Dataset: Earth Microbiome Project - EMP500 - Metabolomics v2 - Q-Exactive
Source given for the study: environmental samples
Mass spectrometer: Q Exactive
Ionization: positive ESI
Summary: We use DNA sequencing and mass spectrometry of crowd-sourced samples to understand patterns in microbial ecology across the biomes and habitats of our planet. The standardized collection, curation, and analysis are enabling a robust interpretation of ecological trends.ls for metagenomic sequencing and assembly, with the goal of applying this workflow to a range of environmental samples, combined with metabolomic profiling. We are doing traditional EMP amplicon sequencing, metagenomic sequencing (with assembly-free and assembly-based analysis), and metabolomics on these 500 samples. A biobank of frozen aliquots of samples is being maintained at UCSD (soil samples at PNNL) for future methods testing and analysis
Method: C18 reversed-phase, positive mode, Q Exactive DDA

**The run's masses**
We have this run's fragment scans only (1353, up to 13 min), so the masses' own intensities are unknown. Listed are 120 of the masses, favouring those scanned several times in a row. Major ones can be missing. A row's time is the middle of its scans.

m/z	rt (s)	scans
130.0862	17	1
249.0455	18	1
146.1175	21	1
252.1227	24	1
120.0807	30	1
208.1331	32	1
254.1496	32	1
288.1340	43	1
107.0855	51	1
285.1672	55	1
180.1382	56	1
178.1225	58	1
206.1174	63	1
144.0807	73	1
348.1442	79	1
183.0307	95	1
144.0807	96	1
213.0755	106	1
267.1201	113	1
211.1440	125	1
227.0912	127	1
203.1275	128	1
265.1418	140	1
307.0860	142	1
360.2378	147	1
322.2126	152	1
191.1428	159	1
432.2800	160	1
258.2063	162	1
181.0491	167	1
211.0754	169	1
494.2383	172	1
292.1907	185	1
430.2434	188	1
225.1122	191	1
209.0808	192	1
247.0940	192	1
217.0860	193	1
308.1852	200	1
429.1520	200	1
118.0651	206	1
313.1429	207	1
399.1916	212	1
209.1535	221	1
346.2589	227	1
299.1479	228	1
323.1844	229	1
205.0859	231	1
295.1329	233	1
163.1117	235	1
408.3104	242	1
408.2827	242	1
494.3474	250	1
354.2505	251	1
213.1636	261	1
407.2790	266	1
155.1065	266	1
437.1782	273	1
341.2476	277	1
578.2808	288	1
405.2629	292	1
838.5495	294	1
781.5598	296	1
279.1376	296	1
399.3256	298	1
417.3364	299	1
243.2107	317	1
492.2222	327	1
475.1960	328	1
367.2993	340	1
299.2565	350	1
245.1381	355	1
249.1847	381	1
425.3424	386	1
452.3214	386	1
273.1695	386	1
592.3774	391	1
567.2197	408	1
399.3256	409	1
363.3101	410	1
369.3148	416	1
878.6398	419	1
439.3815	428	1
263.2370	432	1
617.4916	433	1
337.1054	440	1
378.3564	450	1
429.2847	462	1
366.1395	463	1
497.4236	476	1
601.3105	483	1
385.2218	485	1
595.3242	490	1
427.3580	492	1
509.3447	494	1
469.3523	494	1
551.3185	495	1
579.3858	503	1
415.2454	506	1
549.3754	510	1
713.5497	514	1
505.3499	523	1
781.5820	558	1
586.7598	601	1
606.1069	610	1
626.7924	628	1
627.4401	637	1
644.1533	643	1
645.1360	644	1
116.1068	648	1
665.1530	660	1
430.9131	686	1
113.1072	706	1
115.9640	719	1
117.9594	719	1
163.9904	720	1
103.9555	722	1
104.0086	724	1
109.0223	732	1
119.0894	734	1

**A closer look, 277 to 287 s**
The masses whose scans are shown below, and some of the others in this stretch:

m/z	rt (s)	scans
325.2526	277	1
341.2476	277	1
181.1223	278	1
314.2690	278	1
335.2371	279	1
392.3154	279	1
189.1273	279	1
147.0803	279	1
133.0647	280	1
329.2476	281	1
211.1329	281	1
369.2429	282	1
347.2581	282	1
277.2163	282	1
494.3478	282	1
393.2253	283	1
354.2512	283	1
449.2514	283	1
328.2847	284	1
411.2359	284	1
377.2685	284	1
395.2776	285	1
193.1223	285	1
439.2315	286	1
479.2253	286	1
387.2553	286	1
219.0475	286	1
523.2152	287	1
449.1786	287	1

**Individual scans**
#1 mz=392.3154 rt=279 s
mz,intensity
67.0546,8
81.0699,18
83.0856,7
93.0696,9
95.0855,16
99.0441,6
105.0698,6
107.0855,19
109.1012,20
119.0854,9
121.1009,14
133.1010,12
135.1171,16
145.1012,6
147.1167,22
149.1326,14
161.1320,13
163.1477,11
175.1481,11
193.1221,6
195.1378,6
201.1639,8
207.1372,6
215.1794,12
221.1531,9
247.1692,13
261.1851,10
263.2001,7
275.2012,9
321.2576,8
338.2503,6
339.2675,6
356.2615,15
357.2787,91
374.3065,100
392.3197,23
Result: Ion formula C24H42NO3+; adduct and structure open. Confidence 1.00.
Peaks:
  392.3197 C24H42NO3+ (precursor)
  357.2787 C24H37O2+
  339.2675 C24H35O+
  321.2576 C24H33+
  275.2012 C18H27O2+
  263.2001 C17H27O2+
  261.1851 C17H25O2+
  247.1692 C16H23O2+
  221.1531 C14H21O2+
  215.1794 C16H23+
  207.1372 C13H19O2+
  201.1639 C15H21+
  195.1378 C12H19O2+
  193.1221 C12H17O2+
  175.1481 C13H19+
  163.1477 C12H19+
  161.1320 C12H17+
  149.1326 C11H17+
  147.1167 C11H15+
  145.1012 C11H13+
  135.1171 C10H15+
  133.1010 C10H13+
  121.1009 C9H13+
  119.0854 C9H11+
  109.1012 C8H13+
  107.0855 C8H11+
  105.0698 C8H9+
  99.0441 C5H7O2+
  95.0855 C7H11+
  93.0696 C7H9+
  83.0856 C6H11+
  81.0699 C6H9+
  67.0546 C5H7+

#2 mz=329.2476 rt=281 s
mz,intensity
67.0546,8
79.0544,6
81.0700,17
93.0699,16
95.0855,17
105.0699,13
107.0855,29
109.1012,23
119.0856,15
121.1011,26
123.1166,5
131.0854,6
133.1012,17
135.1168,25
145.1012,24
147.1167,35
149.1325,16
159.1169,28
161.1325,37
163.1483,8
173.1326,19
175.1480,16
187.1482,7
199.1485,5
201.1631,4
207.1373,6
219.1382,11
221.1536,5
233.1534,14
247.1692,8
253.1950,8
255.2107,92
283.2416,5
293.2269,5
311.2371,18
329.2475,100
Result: Ion formula C22H33O2+; adduct and structure open. Confidence 1.00.
Peaks:
  329.2475 C22H33O2+ (precursor)
  311.2371 C22H31O+
  293.2269 C22H29+
  283.2416 C21H31+
  255.2107 C19H27+
  253.1950 C19H25+
  247.1692 C16H23O2+
  233.1534 C15H21O2+
  221.1536 C14H21O2+
  219.1382 C14H19O2+
  207.1373 C13H19O2+
  201.1631 C15H21+
  199.1485 C15H19+
  187.1482 C14H19+
  175.1480 C13H19+
  173.1326 C13H17+
  163.1483 C12H19+
  161.1325 C12H17+
  159.1169 C12H15+
  149.1325 C11H17+
  147.1167 C11H15+
  145.1012 C11H13+
  135.1168 C10H15+
  133.1012 C10H13+
  131.0854 C10H11+
  123.1166 C9H15+
  121.1011 C9H13+
  119.0856 C9H11+
  109.1012 C8H13+
  107.0855 C8H11+
  105.0699 C8H9+
  95.0855 C7H11+
  93.0699 C7H9+
  81.0700 C6H9+
  79.0544 C6H7+
  67.0546 C5H7+

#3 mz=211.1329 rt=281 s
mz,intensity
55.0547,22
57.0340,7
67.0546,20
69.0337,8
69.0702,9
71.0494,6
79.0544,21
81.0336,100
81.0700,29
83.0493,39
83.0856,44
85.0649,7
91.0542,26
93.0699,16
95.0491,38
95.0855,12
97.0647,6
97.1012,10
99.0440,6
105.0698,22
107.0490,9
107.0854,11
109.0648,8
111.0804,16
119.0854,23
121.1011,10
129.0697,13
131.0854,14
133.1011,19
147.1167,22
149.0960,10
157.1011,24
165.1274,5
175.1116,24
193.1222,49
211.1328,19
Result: Ion formula C12H19O3+; adduct and structure open. Confidence 1.00.
Peaks:
  211.1328 C12H19O3+ (precursor)
  193.1222 C12H17O2+
  175.1116 C12H15O+
  165.1274 C11H17O+
  157.1011 C12H13+
  149.0960 C10H13O+
  147.1167 C11H15+
  133.1011 C10H13+
  131.0854 C10H11+
  129.0697 C10H9+
  121.1011 C9H13+
  119.0854 C9H11+
  111.0804 C7H11O+
  109.0648 C7H9O+
  107.0854 C8H11+
  107.0490 C7H7O+
  105.0698 C8H9+
  99.0440 C5H7O2+
  97.1012 C7H13+
  97.0647 C6H9O+
  95.0855 C7H11+
  95.0491 C6H7O+
  93.0699 C7H9+
  91.0542 C7H7+
  85.0649 C5H9O+
  83.0856 C6H11+
  83.0493 C5H7O+
  81.0700 C6H9+
  81.0336 C5H5O+
  79.0544 C6H7+
  71.0494 C4H7O+
  69.0702 C5H9+
  69.0337 C4H5O+
  67.0546 C5H7+
  57.0340 C3H5O+
  55.0547 C4H7+

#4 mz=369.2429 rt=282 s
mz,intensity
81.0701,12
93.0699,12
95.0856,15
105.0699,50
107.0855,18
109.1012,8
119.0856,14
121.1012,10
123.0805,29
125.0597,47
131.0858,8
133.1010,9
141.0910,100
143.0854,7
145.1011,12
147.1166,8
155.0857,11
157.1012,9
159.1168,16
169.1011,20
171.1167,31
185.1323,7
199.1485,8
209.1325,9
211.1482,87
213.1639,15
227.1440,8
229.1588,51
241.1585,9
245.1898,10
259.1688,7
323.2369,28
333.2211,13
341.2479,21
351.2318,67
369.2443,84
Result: Best ion formula, uncertain: C24H33O3+. Confidence 0.80.
Peaks:
  369.2443 C24H33O3+ (precursor)
  351.2318 C24H31O2+
  341.2479 C23H33O2+
  333.2211 C24H29O+
  323.2369 C23H31O+
  259.1688 C17H23O2+
  245.1898 C17H25O+
  241.1585 C17H21O+
  229.1588 C16H21O+
  213.1639 C16H21+
  211.1482 C16H19+
  209.1325 C16H17+
  199.1485 C15H19+
  185.1323 C14H17+
  171.1167 C13H15+
  169.1011 C13H13+
  159.1168 C12H15+
  157.1012 C12H13+
  155.0857 C12H11+
  147.1166 C11H15+
  145.1011 C11H13+
  143.0854 C11H11+
  141.0910 C8H13O2+
  133.1010 C10H13+
  131.0858 C10H11+
  125.0597 C7H9O2+
  123.0805 C8H11O+
  121.1012 C9H13+
  119.0856 C9H11+
  109.1012 C8H13+
  107.0855 C8H11+
  105.0699 C8H9+
  95.0856 C7H11+
  93.0699 C7H9+
  81.0701 C6H9+

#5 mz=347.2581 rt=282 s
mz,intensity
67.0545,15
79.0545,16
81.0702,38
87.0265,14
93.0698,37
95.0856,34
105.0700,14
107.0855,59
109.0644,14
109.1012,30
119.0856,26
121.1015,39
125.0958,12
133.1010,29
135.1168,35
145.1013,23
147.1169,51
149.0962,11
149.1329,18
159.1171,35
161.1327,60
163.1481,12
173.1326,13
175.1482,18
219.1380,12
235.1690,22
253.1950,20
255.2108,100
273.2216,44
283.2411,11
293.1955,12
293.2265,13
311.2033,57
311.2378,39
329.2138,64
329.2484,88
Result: Ion formula C22H35O3+; adduct and structure open. Confidence 1.00. Likely class: Steroids and steroid derivatives.
Peaks:
  329.2484 C22H33O2+
  311.2378 C22H31O+
  293.2265 C22H29+
  283.2411 C21H31+
  273.2216 C19H29O+
  255.2108 C19H27+
  253.1950 C19H25+
  235.1690 C15H23O2+
  219.1380 C14H19O2+
  175.1482 C13H19+
  173.1326 C13H17+
  163.1481 C12H19+
  161.1327 C12H17+
  159.1171 C12H15+
  149.1329 C11H17+
  149.0962 C10H13O+
  147.1169 C11H15+
  145.1013 C11H13+
  135.1168 C10H15+
  133.1010 C10H13+
  125.0958 C8H13O+
  121.1015 C9H13+
  119.0856 C9H11+
  109.1012 C8H13+
  109.0644 C7H9O+
  107.0855 C8H11+
  105.0700 C8H9+
  95.0856 C7H11+
  93.0698 C7H9+
  81.0702 C6H9+
  79.0545 C6H7+
  67.0545 C5H7+
Ranked candidates:
  CC1C(=O)OC2CC3C4CCC5CC(O)CCC5(C)C4CCC3(C)C21 as [M+H]+, p=13%
  Dinordeoxycholic acid, CC(C(=O)O)C1CCC2C3CCC4CC(O)CCC4(C)C3CC(O)C12C as [M+H-H2O]+, p=6%
  Bis-nor-chenodeoxycholic-acid, CC(C(=O)O)C1CCC2C3C(O)CC4CC(O)CCC4(C)C3CCC12C as [M+H-H2O]+, p=4%
  other, p=77%

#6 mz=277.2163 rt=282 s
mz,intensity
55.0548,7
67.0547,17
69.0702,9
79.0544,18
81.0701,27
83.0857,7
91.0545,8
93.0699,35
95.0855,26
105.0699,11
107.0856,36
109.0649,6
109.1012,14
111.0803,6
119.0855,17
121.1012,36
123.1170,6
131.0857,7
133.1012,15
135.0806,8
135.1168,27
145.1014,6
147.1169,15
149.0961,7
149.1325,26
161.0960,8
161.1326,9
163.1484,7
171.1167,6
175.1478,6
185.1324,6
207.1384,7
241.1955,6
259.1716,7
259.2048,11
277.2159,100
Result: Ion formula C18H29O2+; adduct and structure open. Confidence 1.00.
Peaks:
  277.2159 C18H29O2+ (precursor)
  259.2048 C18H27O+
  241.1955 C18H25+
  207.1384 C13H19O2+
  175.1478 C13H19+
  163.1484 C12H19+
  161.1326 C12H17+
  161.0960 C11H13O+
  149.1325 C11H17+
  149.0961 C10H13O+
  147.1169 C11H15+
  145.1014 C11H13+
  135.1168 C10H15+
  135.0806 C9H11O+
  133.1012 C10H13+
  131.0857 C10H11+
  123.1170 C9H15+
  121.1012 C9H13+
  119.0855 C9H11+
  111.0803 C7H11O+
  109.1012 C8H13+
  109.0649 C7H9O+
  107.0856 C8H11+
  105.0699 C8H9+
  95.0855 C7H11+
  93.0699 C7H9+
  91.0545 C7H7+
  83.0857 C6H11+
  81.0701 C6H9+
  79.0544 C6H7+
  69.0702 C5H9+
  67.0547 C5H7+
  55.0548 C4H7+

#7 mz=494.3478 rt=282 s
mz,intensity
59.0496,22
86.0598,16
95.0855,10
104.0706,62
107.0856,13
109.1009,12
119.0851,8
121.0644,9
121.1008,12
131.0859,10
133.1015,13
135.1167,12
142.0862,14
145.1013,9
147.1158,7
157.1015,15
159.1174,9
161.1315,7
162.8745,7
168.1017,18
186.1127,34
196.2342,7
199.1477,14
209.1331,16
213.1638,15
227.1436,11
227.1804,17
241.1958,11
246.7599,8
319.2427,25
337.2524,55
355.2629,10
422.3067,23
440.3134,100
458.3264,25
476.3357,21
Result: Likely formula C28H47NO6 ([M+H]+, ion C28H48NO6+). Confidence 0.95.
Peaks:
  476.3357 C28H46NO5+
  458.3264 C28H44NO4+
  440.3134 C25H44O6+•
  241.1958 C18H25+
  227.1436 C16H19O+
  213.1638 C16H21+
  209.1331 C16H17+
  199.1477 C15H19+
  186.1127 C9H16NO3+
  168.1017 C9H14NO2+
  161.1315 C12H17+
  159.1174 C12H15+
  157.1015 C12H13+
  147.1158 C11H15+
  145.1013 C11H13+
  142.0862 C7H12NO2+
  135.1167 C10H15+
  133.1015 C10H13+
  131.0859 C10H11+
  121.1008 C9H13+
  121.0644 C8H9O+
  119.0851 C9H11+
  109.1009 C8H13+
  107.0856 C8H11+
  104.0706 C4H10NO2+
  95.0855 C7H11+
  86.0598 C4H8NO+
  59.0496 C3H7O+
Ranked candidates for C28H47NO6 [M+H]+:
  CCOC(=O)CNC(=O)CCC(C)C1CCC2C3C(O)CC4CC(O)CCC4(C)C3CC(O)C12C, p=5%
  CC(CCC(=O)NCCCC(=O)O)C1CCC2C3C(O)CC4CC(O)CCC4(C)C3CC(O)C12C (in silico), p=5%
  other, p=90%

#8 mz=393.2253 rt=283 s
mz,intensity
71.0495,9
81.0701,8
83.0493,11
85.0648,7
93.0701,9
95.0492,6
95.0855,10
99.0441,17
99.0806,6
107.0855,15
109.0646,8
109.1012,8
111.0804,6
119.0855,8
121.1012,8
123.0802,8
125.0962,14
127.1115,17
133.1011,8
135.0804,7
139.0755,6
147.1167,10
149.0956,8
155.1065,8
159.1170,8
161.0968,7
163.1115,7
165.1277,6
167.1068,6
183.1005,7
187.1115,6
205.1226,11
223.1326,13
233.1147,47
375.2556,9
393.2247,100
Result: Best ion formula, uncertain: C22H33O6+. Another ion of the same compound would help confirm this. Confidence 0.82.
Peaks:
  393.2247 C22H33O6+ (precursor)
  223.1326 C13H19O3+
  205.1226 C13H17O2+
  187.1115 C13H15O+
  183.1005 C10H15O3+
  167.1068 C10H15O2+
  165.1277 C11H17O+
  163.1115 C11H15O+
  161.0968 C11H13O+
  159.1170 C12H15+
  155.1065 C9H15O2+
  149.0956 C10H13O+
  147.1167 C11H15+
  139.0755 C8H11O2+
  135.0804 C9H11O+
  133.1011 C10H13+
  127.1115 C8H15O+
  125.0962 C8H13O+
  123.0802 C8H11O+
  121.1012 C9H13+
  119.0855 C9H11+
  111.0804 C7H11O+
  109.1012 C8H13+
  109.0646 C7H9O+
  107.0855 C8H11+
  99.0806 C6H11O+
  99.0441 C5H7O2+
  95.0855 C7H11+
  95.0492 C6H7O+
  93.0701 C7H9+
  85.0648 C5H9O+
  83.0493 C5H7O+
  81.0701 C6H9+
  71.0495 C4H7O+

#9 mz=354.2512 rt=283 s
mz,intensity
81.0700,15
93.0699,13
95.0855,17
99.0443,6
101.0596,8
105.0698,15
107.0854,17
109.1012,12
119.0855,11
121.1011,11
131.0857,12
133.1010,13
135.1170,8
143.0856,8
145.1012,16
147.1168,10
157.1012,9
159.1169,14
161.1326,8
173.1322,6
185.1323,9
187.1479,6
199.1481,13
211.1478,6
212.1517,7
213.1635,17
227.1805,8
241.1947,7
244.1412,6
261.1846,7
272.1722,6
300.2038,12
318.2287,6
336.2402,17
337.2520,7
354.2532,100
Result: Best ion formula, uncertain: C24H33O2+. The selected precursor is its M+1 isotope peak. Confidence 0.79.

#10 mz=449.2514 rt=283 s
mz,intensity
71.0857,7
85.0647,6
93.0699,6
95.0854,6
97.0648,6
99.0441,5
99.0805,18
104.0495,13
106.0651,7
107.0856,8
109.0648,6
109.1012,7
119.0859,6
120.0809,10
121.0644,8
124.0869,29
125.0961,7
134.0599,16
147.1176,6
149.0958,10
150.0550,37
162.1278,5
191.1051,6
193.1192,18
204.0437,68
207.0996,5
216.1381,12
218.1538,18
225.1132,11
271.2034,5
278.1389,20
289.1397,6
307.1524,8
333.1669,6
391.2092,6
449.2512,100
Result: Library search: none. No formula scored well. Fragments with one fitting formula: 162.1278 C11H16N+, 149.0958 C10H13O+, 125.0961 C8H13O+, 124.0869 C6H10N3+, 121.0644 C8H9O+, 120.0809 C8H10N+, 119.0859 C9H11+, 109.1012 C8H13+, 109.0648 C7H9O+, 107.0856 C8H11+, 106.0651 C7H8N+, 104.0495 C7H6N+, 99.0805 C6H11O+, 99.0441 C5H7O2+, 97.0648 C6H9O+, 95.0854 C7H11+, 93.0699 C7H9+, 85.0647 C5H9O+, 71.0857 C5H11+.

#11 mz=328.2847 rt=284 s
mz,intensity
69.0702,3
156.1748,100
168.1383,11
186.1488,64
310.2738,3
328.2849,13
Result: Ion formula C19H38NO3+; adduct and structure open. Confidence 0.96.
Peaks:
  328.2849 C19H38NO3+ (precursor)
  186.1488 C10H20NO2+
  168.1383 C10H18NO+
  156.1748 C10H22N+

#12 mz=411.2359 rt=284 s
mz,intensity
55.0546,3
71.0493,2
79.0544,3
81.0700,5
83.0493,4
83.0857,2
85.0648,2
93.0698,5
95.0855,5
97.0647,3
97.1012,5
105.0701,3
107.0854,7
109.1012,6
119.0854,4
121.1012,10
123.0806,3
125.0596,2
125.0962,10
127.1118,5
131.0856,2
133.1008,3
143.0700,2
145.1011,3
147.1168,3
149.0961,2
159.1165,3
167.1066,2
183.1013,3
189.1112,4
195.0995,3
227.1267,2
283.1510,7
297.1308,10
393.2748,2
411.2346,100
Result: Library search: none. No formula scored well. Fragments with one fitting formula: 167.1066 C10H15O2+, 159.1165 C12H15+, 149.0961 C10H13O+, 147.1168 C11H15+, 145.1011 C11H13+, 143.0700 C7H11O3+, 133.1008 C10H13+, 131.0856 C10H11+, 127.1118 C8H15O+, 125.0962 C8H13O+, 125.0596 C7H9O2+, 123.0806 C8H11O+, 121.1012 C9H13+, 119.0854 C9H11+, 109.1012 C8H13+, 107.0854 C8H11+, 105.0701 C8H9+, 97.1012 C7H13+, 97.0647 C6H9O+, 95.0855 C7H11+, 93.0698 C7H9+, 85.0648 C5H9O+, 83.0857 C6H11+, 83.0493 C5H7O+, 81.0700 C6H9+, 79.0544 C6H7+, 71.0493 C4H7O+, 55.0546 C4H7+.

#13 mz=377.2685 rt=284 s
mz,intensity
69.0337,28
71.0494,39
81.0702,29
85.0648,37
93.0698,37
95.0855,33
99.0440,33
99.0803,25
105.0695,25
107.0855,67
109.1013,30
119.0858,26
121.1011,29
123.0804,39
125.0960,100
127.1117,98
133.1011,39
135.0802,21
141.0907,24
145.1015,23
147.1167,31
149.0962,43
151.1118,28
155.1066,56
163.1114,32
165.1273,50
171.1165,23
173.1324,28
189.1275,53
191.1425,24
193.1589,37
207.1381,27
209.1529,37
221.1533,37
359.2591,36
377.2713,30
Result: Ion formula C23H37O4+; adduct and structure open. Another ion of the same compound would help confirm this. Confidence 0.96.
Peaks:
  377.2713 C23H37O4+ (precursor)
  221.1533 C14H21O2+
  209.1529 C13H21O2+
  207.1381 C13H19O2+
  193.1589 C13H21O+
  191.1425 C13H19O+
  189.1275 C13H17O+
  173.1324 C13H17+
  171.1165 C13H15+
  165.1273 C11H17O+
  163.1114 C11H15O+
  155.1066 C9H15O2+
  151.1118 C10H15O+
  149.0962 C10H13O+
  147.1167 C11H15+
  145.1015 C11H13+
  141.0907 C8H13O2+
  135.0802 C9H11O+
  133.1011 C10H13+
  127.1117 C8H15O+
  125.0960 C8H13O+
  123.0804 C8H11O+
  121.1011 C9H13+
  119.0858 C9H11+
  109.1013 C8H13+
  107.0855 C8H11+
  105.0695 C8H9+
  99.0803 C6H11O+
  99.0440 C5H7O2+
  95.0855 C7H11+
  93.0698 C7H9+
  85.0648 C5H9O+
  81.0702 C6H9+
  71.0494 C4H7O+
  69.0337 C4H5O+

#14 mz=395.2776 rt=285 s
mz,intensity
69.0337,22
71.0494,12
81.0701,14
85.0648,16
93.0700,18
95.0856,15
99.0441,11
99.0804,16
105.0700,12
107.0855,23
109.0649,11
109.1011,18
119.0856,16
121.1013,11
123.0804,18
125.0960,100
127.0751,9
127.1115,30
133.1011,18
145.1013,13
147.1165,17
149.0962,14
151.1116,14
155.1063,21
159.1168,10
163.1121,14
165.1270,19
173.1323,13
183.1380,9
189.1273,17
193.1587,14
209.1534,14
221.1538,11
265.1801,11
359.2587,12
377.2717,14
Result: Best ion formula, uncertain: C23H39O5+. A better scan would help confirm this. Confidence 0.82.
Peaks:
  359.2587 C23H35O3+
  265.1801 C16H25O3+
  221.1538 C14H21O2+
  209.1534 C13H21O2+
  193.1587 C13H21O+
  189.1273 C13H17O+
  183.1380 C11H19O2+
  173.1323 C13H17+
  165.1270 C11H17O+
  163.1121 C11H15O+
  159.1168 C12H15+
  155.1063 C9H15O2+
  151.1116 C10H15O+
  149.0962 C10H13O+
  147.1165 C11H15+
  145.1013 C11H13+
  133.1011 C10H13+
  127.1115 C8H15O+
  127.0751 C7H11O2+
  125.0960 C8H13O+
  123.0804 C8H11O+
  121.1013 C9H13+
  119.0856 C9H11+
  109.1011 C8H13+
  109.0649 C7H9O+
  107.0855 C8H11+
  105.0700 C8H9+
  99.0804 C6H11O+
  99.0441 C5H7O2+
  95.0856 C7H11+
  93.0700 C7H9+
  85.0648 C5H9O+
  81.0701 C6H9+
  71.0494 C4H7O+
  69.0337 C4H5O+

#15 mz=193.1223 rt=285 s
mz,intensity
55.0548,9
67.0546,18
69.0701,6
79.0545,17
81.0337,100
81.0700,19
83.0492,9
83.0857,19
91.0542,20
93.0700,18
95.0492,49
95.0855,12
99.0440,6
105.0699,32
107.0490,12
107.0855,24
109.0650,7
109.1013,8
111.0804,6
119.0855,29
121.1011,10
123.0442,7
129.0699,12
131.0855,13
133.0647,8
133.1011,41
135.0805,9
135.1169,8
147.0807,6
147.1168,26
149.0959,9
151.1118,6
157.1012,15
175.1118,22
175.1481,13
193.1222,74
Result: Ion formula C12H17O2+; adduct and structure open. Confidence 1.00.
Peaks:
  193.1222 C12H17O2+ (precursor)
  175.1118 C12H15O+
  157.1012 C12H13+
  151.1118 C10H15O+
  149.0959 C10H13O+
  147.1168 C11H15+
  147.0807 C10H11O+
  135.1169 C10H15+
  135.0805 C9H11O+
  133.1011 C10H13+
  133.0647 C9H9O+
  131.0855 C10H11+
  129.0699 C10H9+
  123.0442 C7H7O2+
  121.1011 C9H13+
  119.0855 C9H11+
  111.0804 C7H11O+
  109.1013 C8H13+
  109.0650 C7H9O+
  107.0855 C8H11+
  107.0490 C7H7O+
  105.0699 C8H9+
  99.0440 C5H7O2+
  95.0855 C7H11+
  95.0492 C6H7O+
  93.0700 C7H9+
  91.0542 C7H7+
  83.0857 C6H11+
  83.0492 C5H7O+
  81.0700 C6H9+
  81.0337 C5H5O+
  79.0545 C6H7+
  69.0701 C5H9+
  67.0546 C5H7+
  55.0548 C4H7+

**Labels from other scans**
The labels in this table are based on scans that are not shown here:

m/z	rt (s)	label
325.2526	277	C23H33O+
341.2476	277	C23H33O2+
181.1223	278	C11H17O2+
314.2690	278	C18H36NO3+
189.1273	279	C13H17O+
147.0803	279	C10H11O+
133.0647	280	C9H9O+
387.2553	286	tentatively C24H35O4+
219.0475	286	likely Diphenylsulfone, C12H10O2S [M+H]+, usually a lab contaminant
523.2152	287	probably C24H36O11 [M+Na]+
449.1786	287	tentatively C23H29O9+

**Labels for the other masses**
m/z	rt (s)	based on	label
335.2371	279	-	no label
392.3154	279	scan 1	C24H42NO3+
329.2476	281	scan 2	C22H33O2+
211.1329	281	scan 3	C12H19O3+
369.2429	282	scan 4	tentatively C24H33O3+
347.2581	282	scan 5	C22H35O3+
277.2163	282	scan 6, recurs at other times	C18H29O2+ (perhaps background, or a peak's tail)
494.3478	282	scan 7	probably C28H47NO6 [M+H]+
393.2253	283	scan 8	tentatively C22H33O6+
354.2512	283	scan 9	perhaps an isotope peak of C24H33O2+
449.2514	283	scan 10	no label
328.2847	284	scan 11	C19H38NO3+
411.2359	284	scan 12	no label
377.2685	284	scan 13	probably C23H37O4+
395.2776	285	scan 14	tentatively C23H39O5+
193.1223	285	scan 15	C12H17O2+
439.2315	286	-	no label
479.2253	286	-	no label